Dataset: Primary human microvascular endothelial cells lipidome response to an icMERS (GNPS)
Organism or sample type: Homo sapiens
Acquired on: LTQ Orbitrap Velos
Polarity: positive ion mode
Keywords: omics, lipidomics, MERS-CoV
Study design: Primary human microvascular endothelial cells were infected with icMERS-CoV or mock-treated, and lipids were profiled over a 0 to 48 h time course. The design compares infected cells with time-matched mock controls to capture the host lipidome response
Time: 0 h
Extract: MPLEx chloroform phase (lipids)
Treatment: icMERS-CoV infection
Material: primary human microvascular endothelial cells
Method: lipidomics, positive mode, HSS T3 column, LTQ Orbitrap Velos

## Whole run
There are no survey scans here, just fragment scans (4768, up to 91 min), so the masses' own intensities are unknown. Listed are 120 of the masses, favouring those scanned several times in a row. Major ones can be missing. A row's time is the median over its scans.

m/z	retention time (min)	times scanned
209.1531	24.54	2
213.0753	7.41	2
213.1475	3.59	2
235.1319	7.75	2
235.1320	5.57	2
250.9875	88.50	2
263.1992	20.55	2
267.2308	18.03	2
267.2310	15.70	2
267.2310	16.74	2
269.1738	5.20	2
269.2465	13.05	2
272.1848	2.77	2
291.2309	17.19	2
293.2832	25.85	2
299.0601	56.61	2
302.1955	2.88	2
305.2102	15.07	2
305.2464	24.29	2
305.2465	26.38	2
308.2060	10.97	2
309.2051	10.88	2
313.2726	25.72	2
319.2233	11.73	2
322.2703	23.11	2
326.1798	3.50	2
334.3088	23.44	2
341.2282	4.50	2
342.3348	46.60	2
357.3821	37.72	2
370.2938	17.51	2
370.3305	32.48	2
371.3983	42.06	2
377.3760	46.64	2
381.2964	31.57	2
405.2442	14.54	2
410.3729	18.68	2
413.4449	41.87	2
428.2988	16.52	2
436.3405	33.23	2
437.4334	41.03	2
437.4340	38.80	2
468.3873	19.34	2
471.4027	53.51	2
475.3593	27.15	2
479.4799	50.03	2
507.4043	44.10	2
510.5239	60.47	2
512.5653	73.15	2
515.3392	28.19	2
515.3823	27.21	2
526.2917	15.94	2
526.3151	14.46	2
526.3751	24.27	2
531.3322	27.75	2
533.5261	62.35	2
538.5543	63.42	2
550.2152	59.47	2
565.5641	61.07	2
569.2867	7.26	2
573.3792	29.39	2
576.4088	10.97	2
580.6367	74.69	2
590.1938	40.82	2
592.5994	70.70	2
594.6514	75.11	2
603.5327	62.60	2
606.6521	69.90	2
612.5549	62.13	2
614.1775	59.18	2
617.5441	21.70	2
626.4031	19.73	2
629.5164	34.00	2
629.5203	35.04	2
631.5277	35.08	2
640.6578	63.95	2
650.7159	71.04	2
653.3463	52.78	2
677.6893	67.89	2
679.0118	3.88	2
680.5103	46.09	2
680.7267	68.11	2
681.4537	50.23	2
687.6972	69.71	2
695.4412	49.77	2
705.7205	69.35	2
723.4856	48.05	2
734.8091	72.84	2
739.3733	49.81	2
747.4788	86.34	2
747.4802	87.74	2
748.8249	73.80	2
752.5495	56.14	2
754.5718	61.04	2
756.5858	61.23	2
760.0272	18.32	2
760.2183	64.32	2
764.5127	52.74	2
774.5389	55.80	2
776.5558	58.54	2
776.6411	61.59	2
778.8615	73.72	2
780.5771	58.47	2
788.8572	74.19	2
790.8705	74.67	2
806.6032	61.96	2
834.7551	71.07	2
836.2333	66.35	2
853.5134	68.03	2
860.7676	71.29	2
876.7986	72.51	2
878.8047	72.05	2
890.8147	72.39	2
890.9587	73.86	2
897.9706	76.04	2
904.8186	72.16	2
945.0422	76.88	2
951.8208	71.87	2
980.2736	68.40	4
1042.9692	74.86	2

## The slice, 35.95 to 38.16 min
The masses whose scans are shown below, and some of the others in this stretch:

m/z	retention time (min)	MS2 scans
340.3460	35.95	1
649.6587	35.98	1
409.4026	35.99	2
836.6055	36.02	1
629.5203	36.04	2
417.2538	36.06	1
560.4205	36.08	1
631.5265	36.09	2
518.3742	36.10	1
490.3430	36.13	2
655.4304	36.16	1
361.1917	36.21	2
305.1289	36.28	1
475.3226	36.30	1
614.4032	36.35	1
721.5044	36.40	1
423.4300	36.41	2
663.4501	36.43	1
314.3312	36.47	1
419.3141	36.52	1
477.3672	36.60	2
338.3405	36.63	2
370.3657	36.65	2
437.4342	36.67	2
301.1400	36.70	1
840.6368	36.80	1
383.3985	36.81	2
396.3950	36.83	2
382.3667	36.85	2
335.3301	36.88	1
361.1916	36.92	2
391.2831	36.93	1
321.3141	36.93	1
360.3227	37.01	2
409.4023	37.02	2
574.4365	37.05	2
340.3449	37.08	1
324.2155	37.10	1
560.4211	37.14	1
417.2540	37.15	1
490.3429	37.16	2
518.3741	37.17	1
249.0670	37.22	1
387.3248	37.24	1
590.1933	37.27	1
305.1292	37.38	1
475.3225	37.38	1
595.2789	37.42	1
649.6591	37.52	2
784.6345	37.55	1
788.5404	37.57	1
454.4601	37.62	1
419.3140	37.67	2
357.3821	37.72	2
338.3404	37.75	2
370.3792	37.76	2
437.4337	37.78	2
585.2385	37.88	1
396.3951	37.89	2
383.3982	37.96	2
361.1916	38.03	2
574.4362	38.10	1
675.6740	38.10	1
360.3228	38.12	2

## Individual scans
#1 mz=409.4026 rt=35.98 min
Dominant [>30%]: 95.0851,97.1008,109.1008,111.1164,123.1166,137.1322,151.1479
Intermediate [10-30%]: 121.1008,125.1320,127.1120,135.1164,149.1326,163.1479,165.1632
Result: Likely formula C27H52O2 ([M+H]+, ion C27H53O2+).
Peak assignments: 165.1632 = C12H21+; 163.1479 = C12H19+; 151.1479 = C11H19+; 149.1326 = C11H17+; 137.1322 = C10H17+; 135.1164 = C10H15+; 127.1120 = C8H15O+; 125.1320 = C9H17+; 123.1166 = C9H15+; 121.1008 = C9H13+; 111.1164 = C8H15+; 109.1008 = C8H13+; 97.1008 = C7H13+; 95.0851 = C7H11+

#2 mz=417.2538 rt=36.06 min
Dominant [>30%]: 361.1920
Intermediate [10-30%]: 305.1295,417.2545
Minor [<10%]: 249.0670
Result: Likely formula C25H37O3P ([M+H]+, ion C25H38O3P+). Likely class: Benzene and substituted derivatives.
Candidates for C25H37O3P [M+H]+, with the chance of each: CC(C)(C)c1ccc(OP(C)(=O)Oc2ccc(C(C)(C)C)cc2C(C)(C)C)cc1 (in silico), p=0.08; Cc1ccc(OP(O)Oc2ccc(C(C)(C)C)cc2C(C)(C)C)c(C(C)(C)C)c1, p=0.05; Cc1cc(C(C)(C)C)ccc1OP(O)Oc1ccc(C(C)(C)C)cc1C(C)(C)C, p=0.04; other, p=0.83
Peak assignments: 417.2545 = precursor; 361.1920 = C21H30O3P+ loss of C4H8; 305.1295 = C17H22O3P+ loss of C8H16

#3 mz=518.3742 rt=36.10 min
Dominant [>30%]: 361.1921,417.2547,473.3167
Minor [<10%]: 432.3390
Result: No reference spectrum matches. Ranked ion formulas (unconfirmed): C31H53NO3P+, score 0.19. Precursor loses C2H7N to 473.3167.

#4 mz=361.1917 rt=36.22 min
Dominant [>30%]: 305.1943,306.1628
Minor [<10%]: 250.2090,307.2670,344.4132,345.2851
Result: Best ion formula, uncertain: C21H30O3P+. This scan alone may not settle the call.

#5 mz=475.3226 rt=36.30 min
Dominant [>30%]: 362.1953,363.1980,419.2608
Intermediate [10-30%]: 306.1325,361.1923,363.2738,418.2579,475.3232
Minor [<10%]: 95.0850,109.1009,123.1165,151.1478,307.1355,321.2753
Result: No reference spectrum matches. No confident formula. Precursor loses C4H8 to 419.2608. By mass alone: 123.1165 C9H15+, 109.1009 C8H13+.

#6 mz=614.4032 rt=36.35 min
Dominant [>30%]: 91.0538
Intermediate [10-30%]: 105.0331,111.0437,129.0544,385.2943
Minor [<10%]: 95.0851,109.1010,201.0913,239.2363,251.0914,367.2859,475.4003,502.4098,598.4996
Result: Likely formula C36H52O7 ([M+NH4]+, ion C36H56NO7+).
Candidates for C36H52O7 [M+NH4]+, with the chance of each: CCCCCCCCCCCCCCCC(=O)OCC(O)C1OC(c2ccccc2)OC2COC(c3ccccc3)OC21, p=0.18; CC(C)CCCCCCCCCCCCC(=O)OCC(O)C1OC(c2ccccc2)OC2COC(c3ccccc3)OC21, p=0.10; other, p=0.72
Peak assignments: 385.2943 = C22H41O5+; 239.2363 = C16H31O+; 129.0544 = C6H9O3+; 111.0437 = C6H7O2+; 105.0331 = C7H5O+; 91.0538 = C7H7+

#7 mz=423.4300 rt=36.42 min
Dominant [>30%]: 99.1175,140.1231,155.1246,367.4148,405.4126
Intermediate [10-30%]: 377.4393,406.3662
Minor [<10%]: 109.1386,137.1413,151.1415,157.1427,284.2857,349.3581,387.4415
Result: Best ion formula, uncertain: C27H55N2O+. This scan alone may not settle the call. Some main peaks are unassigned, so the spectrum may be mixed.

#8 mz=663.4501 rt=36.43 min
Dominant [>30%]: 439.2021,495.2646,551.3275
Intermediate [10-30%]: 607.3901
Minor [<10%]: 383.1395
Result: Tris(2,4-di-tert-butylphenyl)phosphate, C42H63O4P, [M+H]+, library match (level 2). SMILES CC(C)(C)c1ccc(OP(=O)(Oc2ccc(C(C)(C)C)cc2C(C)(C)C)Oc2ccc(C(C)(C)C)cc2C(C)(C)C)c(C(C)(C)C)c1 Isomers are not excluded.
Peak assignments: 607.3901 = C38H56O4P+ loss of C4H8; 551.3275 = C34H48O4P+ loss of C8H16; 495.2646 = C30H40O4P+ loss of C12H24; 439.2021 = C26H32O4P+; 383.1395 = C22H24O4P+

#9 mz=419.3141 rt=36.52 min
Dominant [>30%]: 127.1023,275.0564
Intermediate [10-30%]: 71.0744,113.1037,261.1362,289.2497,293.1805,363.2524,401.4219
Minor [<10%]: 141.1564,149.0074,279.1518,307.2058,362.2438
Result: Best ion formula, uncertain: C26H43O4+. This scan alone may not settle the call. Some main peaks are unassigned, so the spectrum may be mixed.

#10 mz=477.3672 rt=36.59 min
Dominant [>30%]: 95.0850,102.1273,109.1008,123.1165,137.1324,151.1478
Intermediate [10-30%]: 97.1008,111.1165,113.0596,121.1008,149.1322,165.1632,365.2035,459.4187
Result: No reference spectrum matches. Ranked ion formulas (unconfirmed): C28H49N2O4+, score 0.71. Top candidate: [M+H]+ of C28H48N2O4. If C28H49N2O4+: assigned product ions: 165.1632 C12H21+, 151.1478 C11H19+, 149.1322 C11H17+, 137.1324 C10H17+, 123.1165 C9H15+, 121.1008 C9H13+, 113.0596 C6H9O2+, 111.1165 C8H15+, 109.1008 C8H13+, 102.1273 C6H16N+, 97.1008 C7H13+, 95.0850 C7H11+.

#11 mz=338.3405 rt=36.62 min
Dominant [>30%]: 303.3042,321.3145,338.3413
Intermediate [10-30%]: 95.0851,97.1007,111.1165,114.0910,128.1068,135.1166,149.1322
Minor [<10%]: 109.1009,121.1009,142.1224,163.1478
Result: Lipid FA 22:1 amide (C22H43NO, [M+H]+), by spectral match.
Peak assignments: 338.3413 = precursor; 321.3145 = C22H41O+ loss of NH3; 303.3042 = C22H39+ loss of H2O + NH3; 163.1478 = C12H19+; 149.1322 = C11H17+; 142.1224 = C8H16NO+ loss of C14H28; 135.1166 = C10H15+; 128.1068 = C7H14NO+; 121.1009 = C9H13+; 114.0910 = C6H12NO+; 111.1165 = C8H15+; 109.1009 = C8H13+; 97.1007 = C7H13+

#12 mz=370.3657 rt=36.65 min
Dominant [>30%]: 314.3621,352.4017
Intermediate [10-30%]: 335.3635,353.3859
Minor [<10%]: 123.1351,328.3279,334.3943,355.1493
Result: Best ion formula, uncertain: C23H48NO2+. This scan alone may not settle the call. Some main peaks are unassigned, so the spectrum may be mixed.

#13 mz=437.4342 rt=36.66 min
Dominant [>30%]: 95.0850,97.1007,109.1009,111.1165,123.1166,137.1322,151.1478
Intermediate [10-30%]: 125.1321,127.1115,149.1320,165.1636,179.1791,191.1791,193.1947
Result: Likely formula C29H56O2 ([M+H]+, ion C29H57O2+).
Peak assignments: 193.1947 = C14H25+; 191.1791 = C14H23+; 179.1791 = C13H23+; 165.1636 = C12H21+; 151.1478 = C11H19+; 149.1320 = C11H17+; 137.1322 = C10H17+; 127.1115 = C8H15O+; 125.1321 = C9H17+; 123.1166 = C9H15+; 111.1165 = C8H15+; 109.1009 = C8H13+; 97.1007 = C7H13+; 95.0850 = C7H11+

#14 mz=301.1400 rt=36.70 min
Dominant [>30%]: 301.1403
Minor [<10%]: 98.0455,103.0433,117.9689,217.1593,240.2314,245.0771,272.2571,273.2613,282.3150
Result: Best ion formula, uncertain: C16H22NaO4+.

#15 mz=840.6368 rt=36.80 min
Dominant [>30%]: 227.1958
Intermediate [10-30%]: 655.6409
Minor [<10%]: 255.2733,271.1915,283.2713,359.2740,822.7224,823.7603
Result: The ion is C44H90NO13+. This scan alone may not settle the call. Some main peaks are unassigned, so the spectrum may be mixed.

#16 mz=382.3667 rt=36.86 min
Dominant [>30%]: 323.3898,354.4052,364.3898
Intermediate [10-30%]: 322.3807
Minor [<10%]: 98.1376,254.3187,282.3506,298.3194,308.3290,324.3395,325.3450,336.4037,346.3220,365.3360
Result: Best ion formula, uncertain: C24H48NO2+. This scan alone may not settle the call. Some main peaks are unassigned, so the spectrum may be mixed.

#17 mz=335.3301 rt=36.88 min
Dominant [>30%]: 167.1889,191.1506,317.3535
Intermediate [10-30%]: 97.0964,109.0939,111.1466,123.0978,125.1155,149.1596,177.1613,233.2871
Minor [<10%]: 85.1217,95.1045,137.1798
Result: The ion is C23H43O+. This scan alone may not settle the call. Some main peaks are unassigned, so the spectrum may be mixed.

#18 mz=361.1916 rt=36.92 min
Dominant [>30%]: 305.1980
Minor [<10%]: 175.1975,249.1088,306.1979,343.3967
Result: Best ion formula, uncertain: C21H30O3P+. This scan alone may not settle the call. Some main peaks are unassigned, so the spectrum may be mixed.

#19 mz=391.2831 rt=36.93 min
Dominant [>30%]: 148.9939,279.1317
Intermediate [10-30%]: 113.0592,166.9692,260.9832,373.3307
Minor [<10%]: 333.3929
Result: Best ion formula, uncertain: C24H39O4+. Some main peaks are unassigned, so the spectrum may be mixed.

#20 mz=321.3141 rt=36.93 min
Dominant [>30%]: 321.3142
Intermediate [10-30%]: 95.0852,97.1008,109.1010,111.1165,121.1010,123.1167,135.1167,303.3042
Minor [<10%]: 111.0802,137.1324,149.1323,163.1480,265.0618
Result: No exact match. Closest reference: Lactobacillic acid, CCCCCCC1CC1CCCCCCCCCC(=O)O ([M+H-H2O]+ 279.2682), shifted by +42.0470 (+C3H6). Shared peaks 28, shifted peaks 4. That gives C22H41O+.
Peak assignments: 321.3142 = precursor; 303.3042 = C22H39+ loss of H2O; 163.1480 = C12H19+ loss of C10H22O; 149.1323 = C11H17+ loss of C11H24O; 137.1324 = C10H17+ loss of C12H24O; 135.1167 = C10H15+ loss of C12H26O; 123.1167 = C9H15+ loss of C13H26O; 121.1010 = C9H13+; 111.1165 = C8H15+; 111.0802 = C7H11O+; 109.1010 = C8H13+; 97.1008 = C7H13+; 95.0852 = C7H11+

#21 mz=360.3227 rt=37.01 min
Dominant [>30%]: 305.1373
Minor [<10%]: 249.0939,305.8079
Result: The ion is C22H43NNaO+. Another ion of the same compound would help confirm this. Some main peaks are unassigned, so the spectrum may be mixed.

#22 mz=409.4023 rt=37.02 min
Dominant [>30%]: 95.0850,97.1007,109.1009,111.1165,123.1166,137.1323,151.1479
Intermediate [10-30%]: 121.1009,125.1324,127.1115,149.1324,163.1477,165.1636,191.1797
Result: Likely formula C27H52O2 ([M+H]+, ion C27H53O2+).
Peak assignments: 191.1797 = C14H23+; 165.1636 = C12H21+; 163.1477 = C12H19+; 151.1479 = C11H19+; 149.1324 = C11H17+; 137.1323 = C10H17+; 127.1115 = C8H15O+; 125.1324 = C9H17+; 123.1166 = C9H15+; 121.1009 = C9H13+; 111.1165 = C8H15+; 109.1009 = C8H13+; 97.1007 = C7H13+; 95.0850 = C7H11+

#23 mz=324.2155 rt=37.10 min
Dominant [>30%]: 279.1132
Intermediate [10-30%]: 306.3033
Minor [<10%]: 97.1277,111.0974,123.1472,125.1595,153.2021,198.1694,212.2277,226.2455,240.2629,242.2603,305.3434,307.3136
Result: Best ion formula, uncertain: C18H30NO4+.

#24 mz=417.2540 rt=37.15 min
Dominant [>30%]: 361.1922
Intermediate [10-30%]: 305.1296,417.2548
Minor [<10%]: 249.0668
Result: Likely formula C25H37O3P ([M+H]+, ion C25H38O3P+).
Candidates for C25H37O3P [M+H]+, with the chance of each: CC(C)(C)c1ccc(OP(C)(=O)Oc2ccc(C(C)(C)C)cc2C(C)(C)C)cc1 (in silico), p=0.08; Cc1ccc(OP(O)Oc2ccc(C(C)(C)C)cc2C(C)(C)C)c(C(C)(C)C)c1, p=0.05; Cc1cc(C(C)(C)C)ccc1OP(O)Oc1ccc(C(C)(C)C)cc1C(C)(C)C, p=0.04; other, p=0.83
Peak assignments: 417.2548 = precursor; 361.1922 = C21H30O3P+ loss of C4H8; 305.1296 = C17H22O3P+ loss of C8H16

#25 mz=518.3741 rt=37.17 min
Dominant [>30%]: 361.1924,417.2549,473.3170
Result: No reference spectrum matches. Ranked ion formulas (unconfirmed): C31H53NO3P+, score 0.19. Precursor loses C2H7N to 473.3170.

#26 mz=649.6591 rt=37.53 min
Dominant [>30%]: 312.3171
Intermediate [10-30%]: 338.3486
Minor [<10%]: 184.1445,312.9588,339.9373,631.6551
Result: Best ion formula, uncertain: C42H85N2O2+. This scan alone may not settle the call. Some main peaks are unassigned, so the spectrum may be mixed.

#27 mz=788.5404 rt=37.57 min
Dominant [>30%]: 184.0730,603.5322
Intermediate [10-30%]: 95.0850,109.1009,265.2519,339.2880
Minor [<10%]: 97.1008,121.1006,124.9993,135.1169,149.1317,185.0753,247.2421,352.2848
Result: Fragments are those of a phosphatidylserine. Mass fits PS 36:2, C42H78NO10P, as [M+H]+. Only the total of carbons and double bonds is known.
Peak assignments: 603.5322 = C39H71O4+ loss of C3H8NO6P; 352.2848 = C21H38NO3+; 339.2880 = C21H39O3+; 265.2519 = C18H33O+; 247.2421 = C18H31+; 149.1317 = C11H17+; 135.1169 = C10H15+; 121.1006 = C9H13+; 109.1009 = C8H13+; 97.1008 = C7H13+; 95.0850 = C7H11+

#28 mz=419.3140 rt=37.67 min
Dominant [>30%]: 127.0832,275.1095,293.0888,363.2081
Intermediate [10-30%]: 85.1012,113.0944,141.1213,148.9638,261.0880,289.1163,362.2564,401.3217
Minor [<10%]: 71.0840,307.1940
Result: Best ion formula, uncertain: C26H43O4+. Some main peaks are unassigned, so the spectrum may be mixed.

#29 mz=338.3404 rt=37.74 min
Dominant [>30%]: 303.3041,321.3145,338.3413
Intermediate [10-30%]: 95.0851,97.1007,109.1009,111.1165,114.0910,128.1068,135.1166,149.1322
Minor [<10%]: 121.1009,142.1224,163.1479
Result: [M+H]+ of FA 22:1 amide, C22H43NO; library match, given at the level the spectrum supports.
Peak assignments: 338.3413 = precursor; 321.3145 = C22H41O+ loss of NH3; 303.3041 = C22H39+ loss of H2O + NH3; 163.1479 = C12H19+; 149.1322 = C11H17+; 142.1224 = C8H16NO+ loss of C14H28; 135.1166 = C10H15+; 128.1068 = C7H14NO+; 121.1009 = C9H13+; 114.0910 = C6H12NO+; 111.1165 = C8H15+; 109.1009 = C8H13+; 97.1007 = C7H13+

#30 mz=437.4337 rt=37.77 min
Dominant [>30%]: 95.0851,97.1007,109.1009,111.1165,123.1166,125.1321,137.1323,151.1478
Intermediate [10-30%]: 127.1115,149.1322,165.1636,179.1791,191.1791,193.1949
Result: The ion is C29H57O2+.
Peak assignments: 193.1949 = C14H25+; 191.1791 = C14H23+; 179.1791 = C13H23+; 165.1636 = C12H21+; 151.1478 = C11H19+; 149.1322 = C11H17+; 137.1323 = C10H17+; 127.1115 = C8H15O+; 125.1321 = C9H17+; 123.1166 = C9H15+; 111.1165 = C8H15+; 109.1009 = C8H13+; 97.1007 = C7H13+; 95.0851 = C7H11+

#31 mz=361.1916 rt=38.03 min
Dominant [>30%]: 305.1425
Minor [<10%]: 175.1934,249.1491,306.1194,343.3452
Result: Best ion formula, uncertain: C21H30O3P+. This scan alone may not settle the call.

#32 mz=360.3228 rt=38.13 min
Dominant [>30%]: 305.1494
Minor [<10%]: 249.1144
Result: The ion is C22H43NNaO+. Another ion of the same compound would help confirm this. Some main peaks are unassigned, so the spectrum may be mixed.

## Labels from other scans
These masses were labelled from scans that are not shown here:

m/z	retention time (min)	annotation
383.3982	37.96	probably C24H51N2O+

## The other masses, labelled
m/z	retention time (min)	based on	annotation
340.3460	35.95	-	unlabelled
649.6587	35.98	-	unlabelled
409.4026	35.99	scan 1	probably C27H52O2 [M+H]+
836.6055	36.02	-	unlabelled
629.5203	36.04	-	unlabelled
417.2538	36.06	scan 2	probably C25H37O3P [M+H]+
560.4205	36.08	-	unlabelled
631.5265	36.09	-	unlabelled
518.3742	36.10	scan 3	unlabelled
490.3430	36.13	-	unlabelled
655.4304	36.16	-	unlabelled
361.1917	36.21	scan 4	tentatively C21H30O3P+
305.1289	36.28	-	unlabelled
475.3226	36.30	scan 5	unlabelled
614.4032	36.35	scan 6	probably C36H52O7 [M+NH4]+
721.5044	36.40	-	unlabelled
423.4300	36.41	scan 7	tentatively C27H55N2O+ (the spectrum may be mixed)
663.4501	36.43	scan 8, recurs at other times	putatively Tris(2,4-di-tert-butylphenyl)phosphate, C42H63O4P [M+H]+, usually a lab contaminant (perhaps background, or a peak's tail)
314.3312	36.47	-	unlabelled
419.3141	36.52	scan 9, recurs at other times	tentatively C26H43O4+ (the spectrum may be mixed) (perhaps background, or a peak's tail)
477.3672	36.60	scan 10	unlabelled
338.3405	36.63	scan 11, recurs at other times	putatively FA 22:1 amide, C22H43NO [M+H]+, usually a lab contaminant (perhaps background, or a peak's tail)
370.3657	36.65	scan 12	tentatively C23H48NO2+ (the spectrum may be mixed)
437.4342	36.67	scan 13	probably C29H56O2 [M+H]+
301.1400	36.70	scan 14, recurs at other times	tentatively C16H22NaO4+ (perhaps background, or a peak's tail)
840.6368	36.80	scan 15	probably C44H90NO13+ (the spectrum may be mixed)
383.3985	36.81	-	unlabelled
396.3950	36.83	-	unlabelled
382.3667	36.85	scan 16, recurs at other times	tentatively C24H48NO2+ (the spectrum may be mixed) (perhaps background, or a peak's tail)
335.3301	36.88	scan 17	probably C23H43O+ (the spectrum may be mixed)
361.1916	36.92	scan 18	tentatively C21H30O3P+ (the spectrum may be mixed)
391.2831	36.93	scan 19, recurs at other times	tentatively C24H39O4+ (the spectrum may be mixed) (perhaps background, or a peak's tail)
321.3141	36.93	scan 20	C22H41O+
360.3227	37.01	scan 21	probably C22H43NNaO+ (the spectrum may be mixed)
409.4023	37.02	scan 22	probably C27H52O2 [M+H]+
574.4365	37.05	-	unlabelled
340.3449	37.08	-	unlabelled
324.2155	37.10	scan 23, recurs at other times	tentatively C18H30NO4+ (perhaps background, or a peak's tail)
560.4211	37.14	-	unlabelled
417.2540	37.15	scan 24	probably C25H37O3P [M+H]+
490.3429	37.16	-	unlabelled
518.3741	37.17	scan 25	unlabelled
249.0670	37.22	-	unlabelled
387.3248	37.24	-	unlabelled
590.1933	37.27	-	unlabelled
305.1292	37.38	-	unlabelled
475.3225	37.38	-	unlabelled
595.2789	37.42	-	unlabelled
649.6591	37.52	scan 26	tentatively C42H85N2O2+ (the spectrum may be mixed)
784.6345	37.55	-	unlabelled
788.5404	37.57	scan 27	PS 36:2, C42H78NO10P [M+H]+
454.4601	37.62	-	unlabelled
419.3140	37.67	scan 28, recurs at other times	tentatively C26H43O4+ (the spectrum may be mixed) (perhaps background, or a peak's tail)
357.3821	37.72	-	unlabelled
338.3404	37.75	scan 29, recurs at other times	putatively FA 22:1 amide, C22H43NO [M+H]+, usually a lab contaminant (perhaps background, or a peak's tail)
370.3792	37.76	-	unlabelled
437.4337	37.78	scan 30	C29H57O2+
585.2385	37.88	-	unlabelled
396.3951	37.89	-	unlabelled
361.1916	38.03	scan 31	tentatively C21H30O3P+
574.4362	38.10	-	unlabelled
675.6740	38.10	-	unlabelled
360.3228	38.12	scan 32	probably C22H43NNaO+ (the spectrum may be mixed)